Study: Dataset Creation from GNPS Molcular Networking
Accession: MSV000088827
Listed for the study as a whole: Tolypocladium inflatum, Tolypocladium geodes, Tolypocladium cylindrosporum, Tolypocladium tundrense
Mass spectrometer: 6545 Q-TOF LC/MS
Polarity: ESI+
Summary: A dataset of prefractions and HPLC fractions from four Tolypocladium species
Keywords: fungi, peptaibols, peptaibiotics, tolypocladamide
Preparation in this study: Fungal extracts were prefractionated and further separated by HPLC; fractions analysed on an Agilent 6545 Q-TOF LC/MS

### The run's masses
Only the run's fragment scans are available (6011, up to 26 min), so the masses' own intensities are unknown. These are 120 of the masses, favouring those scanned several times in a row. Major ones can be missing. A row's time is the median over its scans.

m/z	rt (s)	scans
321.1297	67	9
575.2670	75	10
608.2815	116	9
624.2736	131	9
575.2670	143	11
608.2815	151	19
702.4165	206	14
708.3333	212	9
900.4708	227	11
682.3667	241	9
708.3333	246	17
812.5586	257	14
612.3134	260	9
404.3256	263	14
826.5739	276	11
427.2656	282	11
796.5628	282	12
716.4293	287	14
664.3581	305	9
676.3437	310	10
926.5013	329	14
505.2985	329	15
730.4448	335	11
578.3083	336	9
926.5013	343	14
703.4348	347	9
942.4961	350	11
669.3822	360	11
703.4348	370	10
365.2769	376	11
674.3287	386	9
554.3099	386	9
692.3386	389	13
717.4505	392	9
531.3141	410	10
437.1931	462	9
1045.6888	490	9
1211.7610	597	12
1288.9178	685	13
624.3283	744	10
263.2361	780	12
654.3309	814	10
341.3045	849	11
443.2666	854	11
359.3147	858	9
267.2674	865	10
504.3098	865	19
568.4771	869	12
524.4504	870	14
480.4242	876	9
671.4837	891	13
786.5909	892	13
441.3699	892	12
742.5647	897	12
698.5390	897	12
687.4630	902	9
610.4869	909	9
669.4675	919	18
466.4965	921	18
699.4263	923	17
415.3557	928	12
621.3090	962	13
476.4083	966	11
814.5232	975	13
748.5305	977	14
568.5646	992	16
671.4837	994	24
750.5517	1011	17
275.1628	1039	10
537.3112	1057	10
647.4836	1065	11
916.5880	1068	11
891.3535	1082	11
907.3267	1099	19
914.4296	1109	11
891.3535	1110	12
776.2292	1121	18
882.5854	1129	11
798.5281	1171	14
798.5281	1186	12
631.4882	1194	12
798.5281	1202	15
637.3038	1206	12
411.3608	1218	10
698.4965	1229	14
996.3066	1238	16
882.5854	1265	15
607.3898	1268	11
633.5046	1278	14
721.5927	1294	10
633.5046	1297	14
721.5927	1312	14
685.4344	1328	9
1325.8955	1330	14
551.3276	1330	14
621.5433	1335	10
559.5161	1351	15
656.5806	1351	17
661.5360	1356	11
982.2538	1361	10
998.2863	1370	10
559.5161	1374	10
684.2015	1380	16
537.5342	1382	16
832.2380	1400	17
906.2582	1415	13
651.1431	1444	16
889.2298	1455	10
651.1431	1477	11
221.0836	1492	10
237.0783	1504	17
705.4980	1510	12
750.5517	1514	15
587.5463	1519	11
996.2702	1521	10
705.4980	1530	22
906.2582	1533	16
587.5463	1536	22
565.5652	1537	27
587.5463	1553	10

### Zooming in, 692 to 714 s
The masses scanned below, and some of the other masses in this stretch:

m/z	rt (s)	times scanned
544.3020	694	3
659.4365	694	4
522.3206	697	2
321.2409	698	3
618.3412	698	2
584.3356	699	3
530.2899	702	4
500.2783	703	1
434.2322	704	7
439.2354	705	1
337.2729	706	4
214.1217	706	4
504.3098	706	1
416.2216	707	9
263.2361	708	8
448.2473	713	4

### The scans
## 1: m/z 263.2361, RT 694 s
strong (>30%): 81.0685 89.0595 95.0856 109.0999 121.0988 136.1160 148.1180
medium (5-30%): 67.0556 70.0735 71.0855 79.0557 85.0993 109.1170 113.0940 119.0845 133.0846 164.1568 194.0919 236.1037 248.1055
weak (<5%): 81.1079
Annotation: C18H31O+; most likely C18H30O as [M+H]+. No structure assigned. Much of the strong signal is not assigned to this ion.

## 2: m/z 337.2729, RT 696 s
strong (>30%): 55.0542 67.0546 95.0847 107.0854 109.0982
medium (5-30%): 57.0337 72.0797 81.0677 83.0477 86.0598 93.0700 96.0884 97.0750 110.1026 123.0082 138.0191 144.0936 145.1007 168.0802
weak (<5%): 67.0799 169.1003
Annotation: The ion is C21H37O3+.
Annotated peaks: 55.0542: C4H7+ | 57.0337: C3H5O+ | 67.0546: C5H7+ | 93.0700: C7H9+ | 95.0847: C7H11+ | 107.0854: C8H11+ | 145.1007: C11H13+

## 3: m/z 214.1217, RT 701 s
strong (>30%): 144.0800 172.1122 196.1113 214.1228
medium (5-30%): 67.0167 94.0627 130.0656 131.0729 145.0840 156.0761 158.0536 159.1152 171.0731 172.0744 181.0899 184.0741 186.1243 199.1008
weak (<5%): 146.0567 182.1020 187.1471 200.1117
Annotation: The ion is C14H16NO+.
Annotated peaks: 130.0656: C9H8N+ (C5H8O lost) | 144.0800: C10H10N+ (C4H6O lost) | 172.0744: C11H10NO+ (C3H6 lost) | 172.1122: C12H14N+ (C2H2O lost) | 196.1113: C14H14N+ (H2O lost) | 214.1228: C14H16NO+ (precursor)

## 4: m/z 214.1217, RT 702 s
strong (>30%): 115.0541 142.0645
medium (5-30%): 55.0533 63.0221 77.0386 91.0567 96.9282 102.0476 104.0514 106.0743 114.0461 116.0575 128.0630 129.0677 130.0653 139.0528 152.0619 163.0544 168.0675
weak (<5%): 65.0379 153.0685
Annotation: Ion formula probably C14H16NO+.
Annotated peaks: 55.0533: C4H7+ | 63.0221: C5H3+ | 65.0379: C5H5+ | 77.0386: C6H5+ | 114.0461: C9H6+• | 115.0541: C9H7+ (C5H9NO lost) | 130.0653: C9H8N+ (C5H8O lost) | 142.0645: C10H8N+ (C4H8O lost) | 152.0619: C12H8+•

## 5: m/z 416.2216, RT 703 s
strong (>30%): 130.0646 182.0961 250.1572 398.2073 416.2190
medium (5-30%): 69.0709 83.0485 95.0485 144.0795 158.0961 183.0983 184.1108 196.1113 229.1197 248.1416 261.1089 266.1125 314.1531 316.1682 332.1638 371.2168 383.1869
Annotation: Ion formula probably C27H30NO3+.
Annotated peaks: 83.0485: C5H7O+ | 95.0485: C6H7O+ | 130.0646: C9H8N+ | 158.0961: C11H12N+ | 182.0961: C13H12N+ | 184.1108: C13H14N+ | 196.1113: C14H14N+ | 248.1416: C18H18N+ | 250.1572: C18H20N+ | 314.1531: C22H20NO+ | 316.1682: C22H22NO+ | 332.1638: C22H22NO2+ (C5H8O lost) | 383.1869: C26H25NO2+• | 416.2190: C27H30NO3+ (precursor)
Structure candidates, most likely first: CC1(C)OC23CCC4(C)C(O)(CCC5Cc6c([nH]c7ccccc67)C54C)C2=CC(=O)C1O3 as [M+H-H2O]+: 19% | Paspalinine-13-ene, CC1(C)OC23CCC4(C)C(=CCC5Cc6c([nH]c7ccccc67)C54C)C2=CC(=O)C1O3 as [M+H]+: 5% | other: 76%

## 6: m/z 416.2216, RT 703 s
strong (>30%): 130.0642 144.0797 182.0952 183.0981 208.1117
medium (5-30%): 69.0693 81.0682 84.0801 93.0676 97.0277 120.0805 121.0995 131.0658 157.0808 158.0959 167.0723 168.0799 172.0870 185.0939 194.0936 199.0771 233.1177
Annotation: Ion formula probably C27H30NO3+.
Annotated peaks: 69.0693: C5H9+ | 84.0801: C5H10N+ | 97.0277: C5H5O2+ | 120.0805: C8H10N+ | 130.0642: C9H8N+ | 144.0797: C10H10N+ | 158.0959: C11H12N+ | 167.0723: C12H9N+• | 168.0799: C12H10N+ | 172.0870: C12H12O+• | 182.0952: C13H12N+ | 194.0936: C11H14O3+• | 208.1117: C15H14N+ | 233.1177: C14H17O3+

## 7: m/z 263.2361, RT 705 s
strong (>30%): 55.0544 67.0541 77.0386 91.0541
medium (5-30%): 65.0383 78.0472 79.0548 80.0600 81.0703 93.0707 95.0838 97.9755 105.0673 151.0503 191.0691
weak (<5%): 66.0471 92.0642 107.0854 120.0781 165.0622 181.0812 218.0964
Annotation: C18H31O+; most likely C18H30O as [M+H]+. No structure assigned.
Annotated peaks: 55.0544: C4H7+ | 65.0383: C5H5+ | 67.0541: C5H7+ | 77.0386: C6H5+ | 79.0548: C6H7+ | 81.0703: C6H9+ | 91.0541: C7H7+ | 93.0707: C7H9+

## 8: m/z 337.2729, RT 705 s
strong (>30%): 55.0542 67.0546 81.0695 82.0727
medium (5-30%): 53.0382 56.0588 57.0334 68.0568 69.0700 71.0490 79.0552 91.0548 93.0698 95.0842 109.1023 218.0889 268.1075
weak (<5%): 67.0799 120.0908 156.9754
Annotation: The ion is C21H37O3+.
Annotated peaks: 53.0382: C4H5+ | 55.0542: C4H7+ | 57.0334: C3H5O+ | 67.0546: C5H7+ | 69.0700: C5H9+ | 71.0490: C4H7O+ | 81.0695: C6H9+ | 91.0548: C7H7+ | 93.0698: C7H9+
Structure candidates for C21H36O3 [M+H]+, most likely first: oxiran-2-ylmethyl (9Z,12Z)-octadeca-9,12-dienoate, CCCCCC=CCC=CCCCCCCCC(=O)OCC1CO1: 4% | 3-hexadec-15-enylidene-5-(hydroxymethyl)oxolan-2-one, C=CCCCCCCCCCCCCCC=C1CC(CO)OC1=O: 4% | other: 92%

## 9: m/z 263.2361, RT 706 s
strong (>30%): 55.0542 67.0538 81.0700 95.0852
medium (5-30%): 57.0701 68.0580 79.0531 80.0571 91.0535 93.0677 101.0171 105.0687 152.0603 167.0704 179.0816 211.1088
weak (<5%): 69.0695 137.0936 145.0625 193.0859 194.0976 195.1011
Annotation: The ion is C18H31O+. Class: Fatty Acyls.
Annotated peaks: 55.0542: C4H7+ | 57.0701: C4H9+ | 67.0538: C5H7+ | 69.0695: C5H9+ | 79.0531: C6H7+ | 81.0700: C6H9+ | 91.0535: C7H7+ | 95.0852: C7H11+ | 105.0687: C8H9+

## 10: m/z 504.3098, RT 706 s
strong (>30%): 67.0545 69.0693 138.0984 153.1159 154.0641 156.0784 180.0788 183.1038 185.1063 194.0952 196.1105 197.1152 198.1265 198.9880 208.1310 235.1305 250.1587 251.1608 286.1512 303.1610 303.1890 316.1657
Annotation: Ion formula probably C32H42NO4+.
Annotated peaks: 67.0545: C5H7+ | 69.0693: C5H9+ | 154.0641: C11H8N+ | 180.0788: C10H12O3+• | 183.1038: C13H13N+• | 194.0952: C14H12N+ | 198.1265: C14H16N+ | 250.1587: C18H20N+ | 303.1610: C21H21NO+• | 316.1657: C19H24O4+•
Structure candidates for C32H41NO4 [M+H]+, most likely first: Sulpinine A, C=CC(C)(C)c1ccc2c3c([nH]c2c1)C1(C)C(CCC2(O)C45OC4C(O)C(C(=C)C)OC5CCC12C)C3: 32% | C=C(C)C1OC2CCC3(C)C(O)(CCC4Cc5c([nH]c6cccc(C=CC(C)(C)O)c56)C43C)C2=CC1O: 3% | other: 65%

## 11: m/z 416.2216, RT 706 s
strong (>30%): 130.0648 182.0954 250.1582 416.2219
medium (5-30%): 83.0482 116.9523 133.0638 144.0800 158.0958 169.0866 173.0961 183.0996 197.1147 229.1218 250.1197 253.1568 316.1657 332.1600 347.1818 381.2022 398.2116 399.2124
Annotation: Ion formula probably C27H30NO3+.
Annotated peaks: 83.0482: C5H7O+ | 130.0648: C9H8N+ | 133.0638: C9H9O+ | 144.0800: C10H10N+ | 158.0958: C11H12N+ | 169.0866: C9H13O3+ | 173.0961: C12H13O+ | 182.0954: C13H12N+ | 229.1218: C15H17O2+ | 250.1582: C18H20N+ | 253.1568: C18H21O+ | 398.2116: C27H28NO2+ (H2O lost) | 416.2219: C27H30NO3+ (precursor)
Structure candidates, most likely first: CC1(C)OC23CCC4(C)C(O)(CCC5Cc6c([nH]c7ccccc67)C54C)C2=CC(=O)C1O3 as [M+H-H2O]+: 20% | Paspalinine-13-ene, CC1(C)OC23CCC4(C)C(=CCC5Cc6c([nH]c7ccccc67)C54C)C2=CC(=O)C1O3 as [M+H]+: 5% | other: 75%

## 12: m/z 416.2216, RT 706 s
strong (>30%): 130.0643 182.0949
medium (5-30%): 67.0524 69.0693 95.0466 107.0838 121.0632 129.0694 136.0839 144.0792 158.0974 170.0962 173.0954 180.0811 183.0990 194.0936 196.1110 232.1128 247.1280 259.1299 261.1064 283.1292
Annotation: Ion formula probably C27H30NO3+.

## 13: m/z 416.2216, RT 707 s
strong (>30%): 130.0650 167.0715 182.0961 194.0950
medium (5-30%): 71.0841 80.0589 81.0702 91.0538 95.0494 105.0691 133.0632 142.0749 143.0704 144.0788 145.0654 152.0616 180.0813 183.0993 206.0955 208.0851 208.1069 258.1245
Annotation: Ion formula probably C27H30NO3+.
Annotated peaks: 81.0702: C6H9+ | 91.0538: C7H7+ | 95.0494: C6H7O+ | 105.0691: C8H9+ | 130.0650: C9H8N+ | 143.0704: C7H11O3+ | 145.0654: C10H9O+ | 152.0616: C12H8+• | 180.0813: C13H10N+ | 182.0961: C13H12N+ | 194.0950: C14H12N+ | 206.0955: C15H12N+ | 258.1245: C16H18O3+•
Structure candidates for C27H31NO4 [M+H-H2O]+, most likely first: CC1(C)OC23CCC4(C)C(O)(CCC5Cc6c([nH]c7ccccc67)C54C)C2=CC(=O)C1O3: 38% | other: 62%

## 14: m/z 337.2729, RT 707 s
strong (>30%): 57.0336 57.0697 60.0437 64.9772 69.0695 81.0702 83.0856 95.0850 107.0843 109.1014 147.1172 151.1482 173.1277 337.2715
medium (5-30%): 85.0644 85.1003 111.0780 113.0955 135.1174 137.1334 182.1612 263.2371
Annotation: Tentatively the lipid MG 18:2 (C21H38O4, [M+H-H2O]+).
Annotated peaks: 57.0336: C3H5O+ | 57.0697: C4H9+ | 69.0695: C5H9+ | 81.0702: C6H9+ | 83.0856: C6H11+ | 85.0644: C5H9O+ | 85.1003: C6H13+ | 95.0850: C7H11+ | 109.1014: C8H13+ | 113.0955: C7H13O+ | 135.1174: C10H15+ | 147.1172: C11H15+ | 151.1482: C11H19+ | 263.2371: C18H31O+ (C3H6O2 lost) | 337.2715: C21H37O3+ (precursor)

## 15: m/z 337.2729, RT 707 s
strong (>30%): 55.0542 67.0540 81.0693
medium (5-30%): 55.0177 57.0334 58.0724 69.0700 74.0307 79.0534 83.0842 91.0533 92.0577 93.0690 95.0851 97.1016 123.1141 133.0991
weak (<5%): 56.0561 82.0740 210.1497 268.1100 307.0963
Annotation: The ion is C21H37O3+.
Annotated peaks: 55.0177: C3H3O+ | 55.0542: C4H7+ | 57.0334: C3H5O+ | 67.0540: C5H7+ | 69.0700: C5H9+ | 79.0534: C6H7+ | 81.0693: C6H9+ | 91.0533: C7H7+ | 93.0690: C7H9+ | 95.0851: C7H11+ | 97.1016: C7H13+
Structure candidates for C21H36O3 [M+H]+, most likely first: oxiran-2-ylmethyl (9Z,12Z)-octadeca-9,12-dienoate, CCCCCC=CCC=CCCCCCCCC(=O)OCC1CO1: 4% | 3-hexadec-15-enylidene-5-(hydroxymethyl)oxolan-2-one, C=CCCCCCCCCCCCCCC=C1CC(CO)OC1=O: 4% | other: 92%

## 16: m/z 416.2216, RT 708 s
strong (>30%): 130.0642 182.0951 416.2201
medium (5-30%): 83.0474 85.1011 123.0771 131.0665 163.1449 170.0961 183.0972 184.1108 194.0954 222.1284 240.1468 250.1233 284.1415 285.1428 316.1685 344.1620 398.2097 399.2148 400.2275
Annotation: Ion formula probably C27H30NO3+.
Annotated peaks: 85.1011: C6H13+ | 130.0642: C9H8N+ | 170.0961: C12H12N+ | 182.0951: C13H12N+ | 184.1108: C13H14N+ | 194.0954: C14H12N+ | 222.1284: C16H16N+ | 250.1233: C17H16NO+ | 284.1415: C21H18N+ | 316.1685: C22H22NO+ | 344.1620: C23H22NO2+ (C4H8O lost) | 398.2097: C27H28NO2+ (H2O lost) | 416.2201: C27H30NO3+ (precursor)
Structure candidates for C27H31NO4 [M+H-H2O]+, most likely first: CC1(C)OC23CCC4(C)C(O)(CCC5Cc6c([nH]c7ccccc67)C54C)C2=CC(=O)C1O3: 18% | other: 82%

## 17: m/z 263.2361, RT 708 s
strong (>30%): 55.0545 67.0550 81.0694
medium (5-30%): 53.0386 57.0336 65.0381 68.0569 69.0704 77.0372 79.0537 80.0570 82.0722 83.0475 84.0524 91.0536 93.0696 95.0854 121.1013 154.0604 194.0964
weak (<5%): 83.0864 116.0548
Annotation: C18H31O+; most likely C18H30O as [M+H]+. No structure assigned. Class: Fatty Acyls.
Annotated peaks: 53.0386: C4H5+ | 55.0545: C4H7+ | 57.0336: C3H5O+ | 65.0381: C5H5+ | 67.0550: C5H7+ | 69.0704: C5H9+ | 79.0537: C6H7+ | 81.0694: C6H9+ | 83.0864: C6H11+ | 91.0536: C7H7+ | 93.0696: C7H9+ | 95.0854: C7H11+ | 121.1013: C9H13+

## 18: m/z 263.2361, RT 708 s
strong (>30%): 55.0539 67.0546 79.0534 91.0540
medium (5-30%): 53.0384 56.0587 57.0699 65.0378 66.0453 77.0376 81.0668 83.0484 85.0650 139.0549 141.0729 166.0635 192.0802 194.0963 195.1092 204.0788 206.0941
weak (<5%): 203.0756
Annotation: C18H31O+; most likely C18H30O as [M+H]+. No structure assigned.
Annotated peaks: 53.0384: C4H5+ | 55.0539: C4H7+ | 57.0699: C4H9+ | 65.0378: C5H5+ | 67.0546: C5H7+ | 77.0376: C6H5+ | 79.0534: C6H7+ | 83.0484: C5H7O+ | 85.0650: C5H9O+ | 91.0540: C7H7+

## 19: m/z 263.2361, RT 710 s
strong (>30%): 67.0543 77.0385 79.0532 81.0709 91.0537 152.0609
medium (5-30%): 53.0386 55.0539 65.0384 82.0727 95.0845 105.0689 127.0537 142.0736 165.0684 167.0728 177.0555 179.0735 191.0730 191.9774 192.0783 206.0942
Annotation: The ion is C18H31O+.
Annotated peaks: 53.0386: C4H5+ | 55.0539: C4H7+ | 65.0384: C5H5+ | 67.0543: C5H7+ | 77.0385: C6H5+ | 79.0532: C6H7+ | 91.0537: C7H7+ | 95.0845: C7H11+ | 105.0689: C8H9+

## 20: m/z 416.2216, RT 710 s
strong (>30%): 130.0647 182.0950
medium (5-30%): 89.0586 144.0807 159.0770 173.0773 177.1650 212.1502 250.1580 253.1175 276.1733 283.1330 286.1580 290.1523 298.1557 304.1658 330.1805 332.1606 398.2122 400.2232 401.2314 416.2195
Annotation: Ion formula probably C27H30NO3+. A better scan would help confirm this.
Annotated peaks: 130.0647: C9H8N+ | 144.0807: C10H10N+ | 182.0950: C13H12N+ | 250.1580: C18H20N+ | 276.1733: C20H22N+ | 283.1330: C18H19O3+ | 286.1580: C21H20N+ | 290.1523: C20H20NO+ | 398.2122: C27H28NO2+ (H2O lost) | 416.2195: C27H30NO3+ (precursor)
Structure candidates, most likely first: CC1(C)OC23CCC4(C)C(O)(CCC5Cc6c([nH]c7ccccc67)C54C)C2=CC(=O)C1O3 as [M+H-H2O]+: 13% | Paspalinine-13-ene, CC1(C)OC23CCC4(C)C(=CCC5Cc6c([nH]c7ccccc67)C54C)C2=CC(=O)C1O3 as [M+H]+: 3% | other: 84%

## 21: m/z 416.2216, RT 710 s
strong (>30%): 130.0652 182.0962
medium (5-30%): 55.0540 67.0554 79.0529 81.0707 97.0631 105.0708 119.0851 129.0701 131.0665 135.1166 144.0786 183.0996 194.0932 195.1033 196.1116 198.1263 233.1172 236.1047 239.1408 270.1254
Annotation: Ion formula probably C27H30NO3+.
Annotated peaks: 55.0540: C4H7+ | 81.0707: C6H9+ | 119.0851: C9H11+ | 129.0701: C10H9+ | 130.0652: C9H8N+ | 135.1166: C10H15+ | 182.0962: C13H12N+ | 194.0932: C11H14O3+• | 195.1033: C14H13N+• | 196.1116: C14H14N+ | 198.1263: C14H16N+ | 233.1172: C14H17O3+ | 270.1254: C17H18O3+•
Structure candidates for C27H31NO4 [M+H-H2O]+, most likely first: CC1(C)OC23CCC4(C)C(O)(CCC5Cc6c([nH]c7ccccc67)C54C)C2=CC(=O)C1O3: 20% | other: 80%

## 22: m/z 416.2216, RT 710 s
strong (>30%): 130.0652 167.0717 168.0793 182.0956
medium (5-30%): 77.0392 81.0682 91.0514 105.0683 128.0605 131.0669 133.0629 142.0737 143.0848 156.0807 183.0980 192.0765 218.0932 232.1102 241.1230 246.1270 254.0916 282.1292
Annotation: Ion formula probably C27H30NO3+.
Annotated peaks: 77.0392: C6H5+ | 130.0652: C9H8N+ | 143.0848: C11H11+ | 156.0807: C11H10N+ | 167.0717: C12H9N+• | 182.0956: C13H12N+ | 218.0932: C13H14O3+• | 232.1102: C14H16O3+• | 241.1230: C16H17O2+ | 246.1270: C18H16N+
Structure candidates for C27H31NO4 [M+H-H2O]+, most likely first: CC1(C)OC23CCC4(C)C(O)(CCC5Cc6c([nH]c7ccccc67)C54C)C2=CC(=O)C1O3: 18% | other: 82%

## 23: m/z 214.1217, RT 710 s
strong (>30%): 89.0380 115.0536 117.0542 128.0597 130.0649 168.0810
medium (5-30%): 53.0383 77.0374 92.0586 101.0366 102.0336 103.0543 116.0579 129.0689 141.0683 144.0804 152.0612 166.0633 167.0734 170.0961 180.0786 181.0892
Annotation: The ion is C14H16NO+.
Annotated peaks: 53.0383: C4H5+ | 77.0374: C6H5+ | 89.0380: C7H5+ | 102.0336: C7H4N+ | 103.0543: C8H7+ | 115.0536: C9H7+ (C5H9NO lost) | 129.0689: C10H9+ (C4H7NO lost) | 130.0649: C9H8N+ (C5H8O lost) | 144.0804: C10H10N+ (C4H6O lost) | 152.0612: C12H8+• | 167.0734: C12H9N+• | 168.0810: C12H10N+ (C2H6O lost) | 170.0961: C12H12N+ (C2H4O lost) | 181.0892: C13H11N+•

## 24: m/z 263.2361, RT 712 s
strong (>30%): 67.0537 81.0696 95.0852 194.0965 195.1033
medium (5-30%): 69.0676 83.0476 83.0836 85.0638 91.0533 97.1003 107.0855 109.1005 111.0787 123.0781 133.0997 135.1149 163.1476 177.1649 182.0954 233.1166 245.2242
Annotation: The ion is C18H31O+.
Annotated peaks: 67.0537: C5H7+ | 81.0696: C6H9+ | 85.0638: C5H9O+ | 91.0533: C7H7+ | 95.0852: C7H11+ | 97.1003: C7H13+ | 107.0855: C8H11+ | 109.1005: C8H13+ | 163.1476: C12H19+

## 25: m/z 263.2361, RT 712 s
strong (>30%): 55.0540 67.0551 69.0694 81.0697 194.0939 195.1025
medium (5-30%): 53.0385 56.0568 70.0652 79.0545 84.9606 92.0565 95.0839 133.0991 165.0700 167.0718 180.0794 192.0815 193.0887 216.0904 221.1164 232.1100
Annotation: Low-mass fragments fit 81.0697 C6H9+, 79.0545 C6H7+, 69.0694 C5H9+, 67.0551 C5H7+, 55.0540 C4H7+, 53.0385 C4H5+. No confident formula. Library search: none.

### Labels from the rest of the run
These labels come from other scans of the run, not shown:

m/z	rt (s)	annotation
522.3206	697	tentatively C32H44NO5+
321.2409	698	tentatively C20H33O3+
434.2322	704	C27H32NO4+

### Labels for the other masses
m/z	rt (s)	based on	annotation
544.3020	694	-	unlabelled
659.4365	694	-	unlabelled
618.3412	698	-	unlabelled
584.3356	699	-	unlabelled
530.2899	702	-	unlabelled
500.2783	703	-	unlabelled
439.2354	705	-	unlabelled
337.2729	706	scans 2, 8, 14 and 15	tentatively MG 18:2, C21H38O4 [M+H-H2O]+
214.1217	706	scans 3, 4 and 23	C14H16NO+
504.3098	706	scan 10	tentatively C32H42NO4+
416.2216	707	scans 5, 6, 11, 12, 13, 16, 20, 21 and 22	tentatively C27H30NO3+
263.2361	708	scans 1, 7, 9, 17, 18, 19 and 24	probably C18H30O [M+H]+ (the spectrum may be mixed)
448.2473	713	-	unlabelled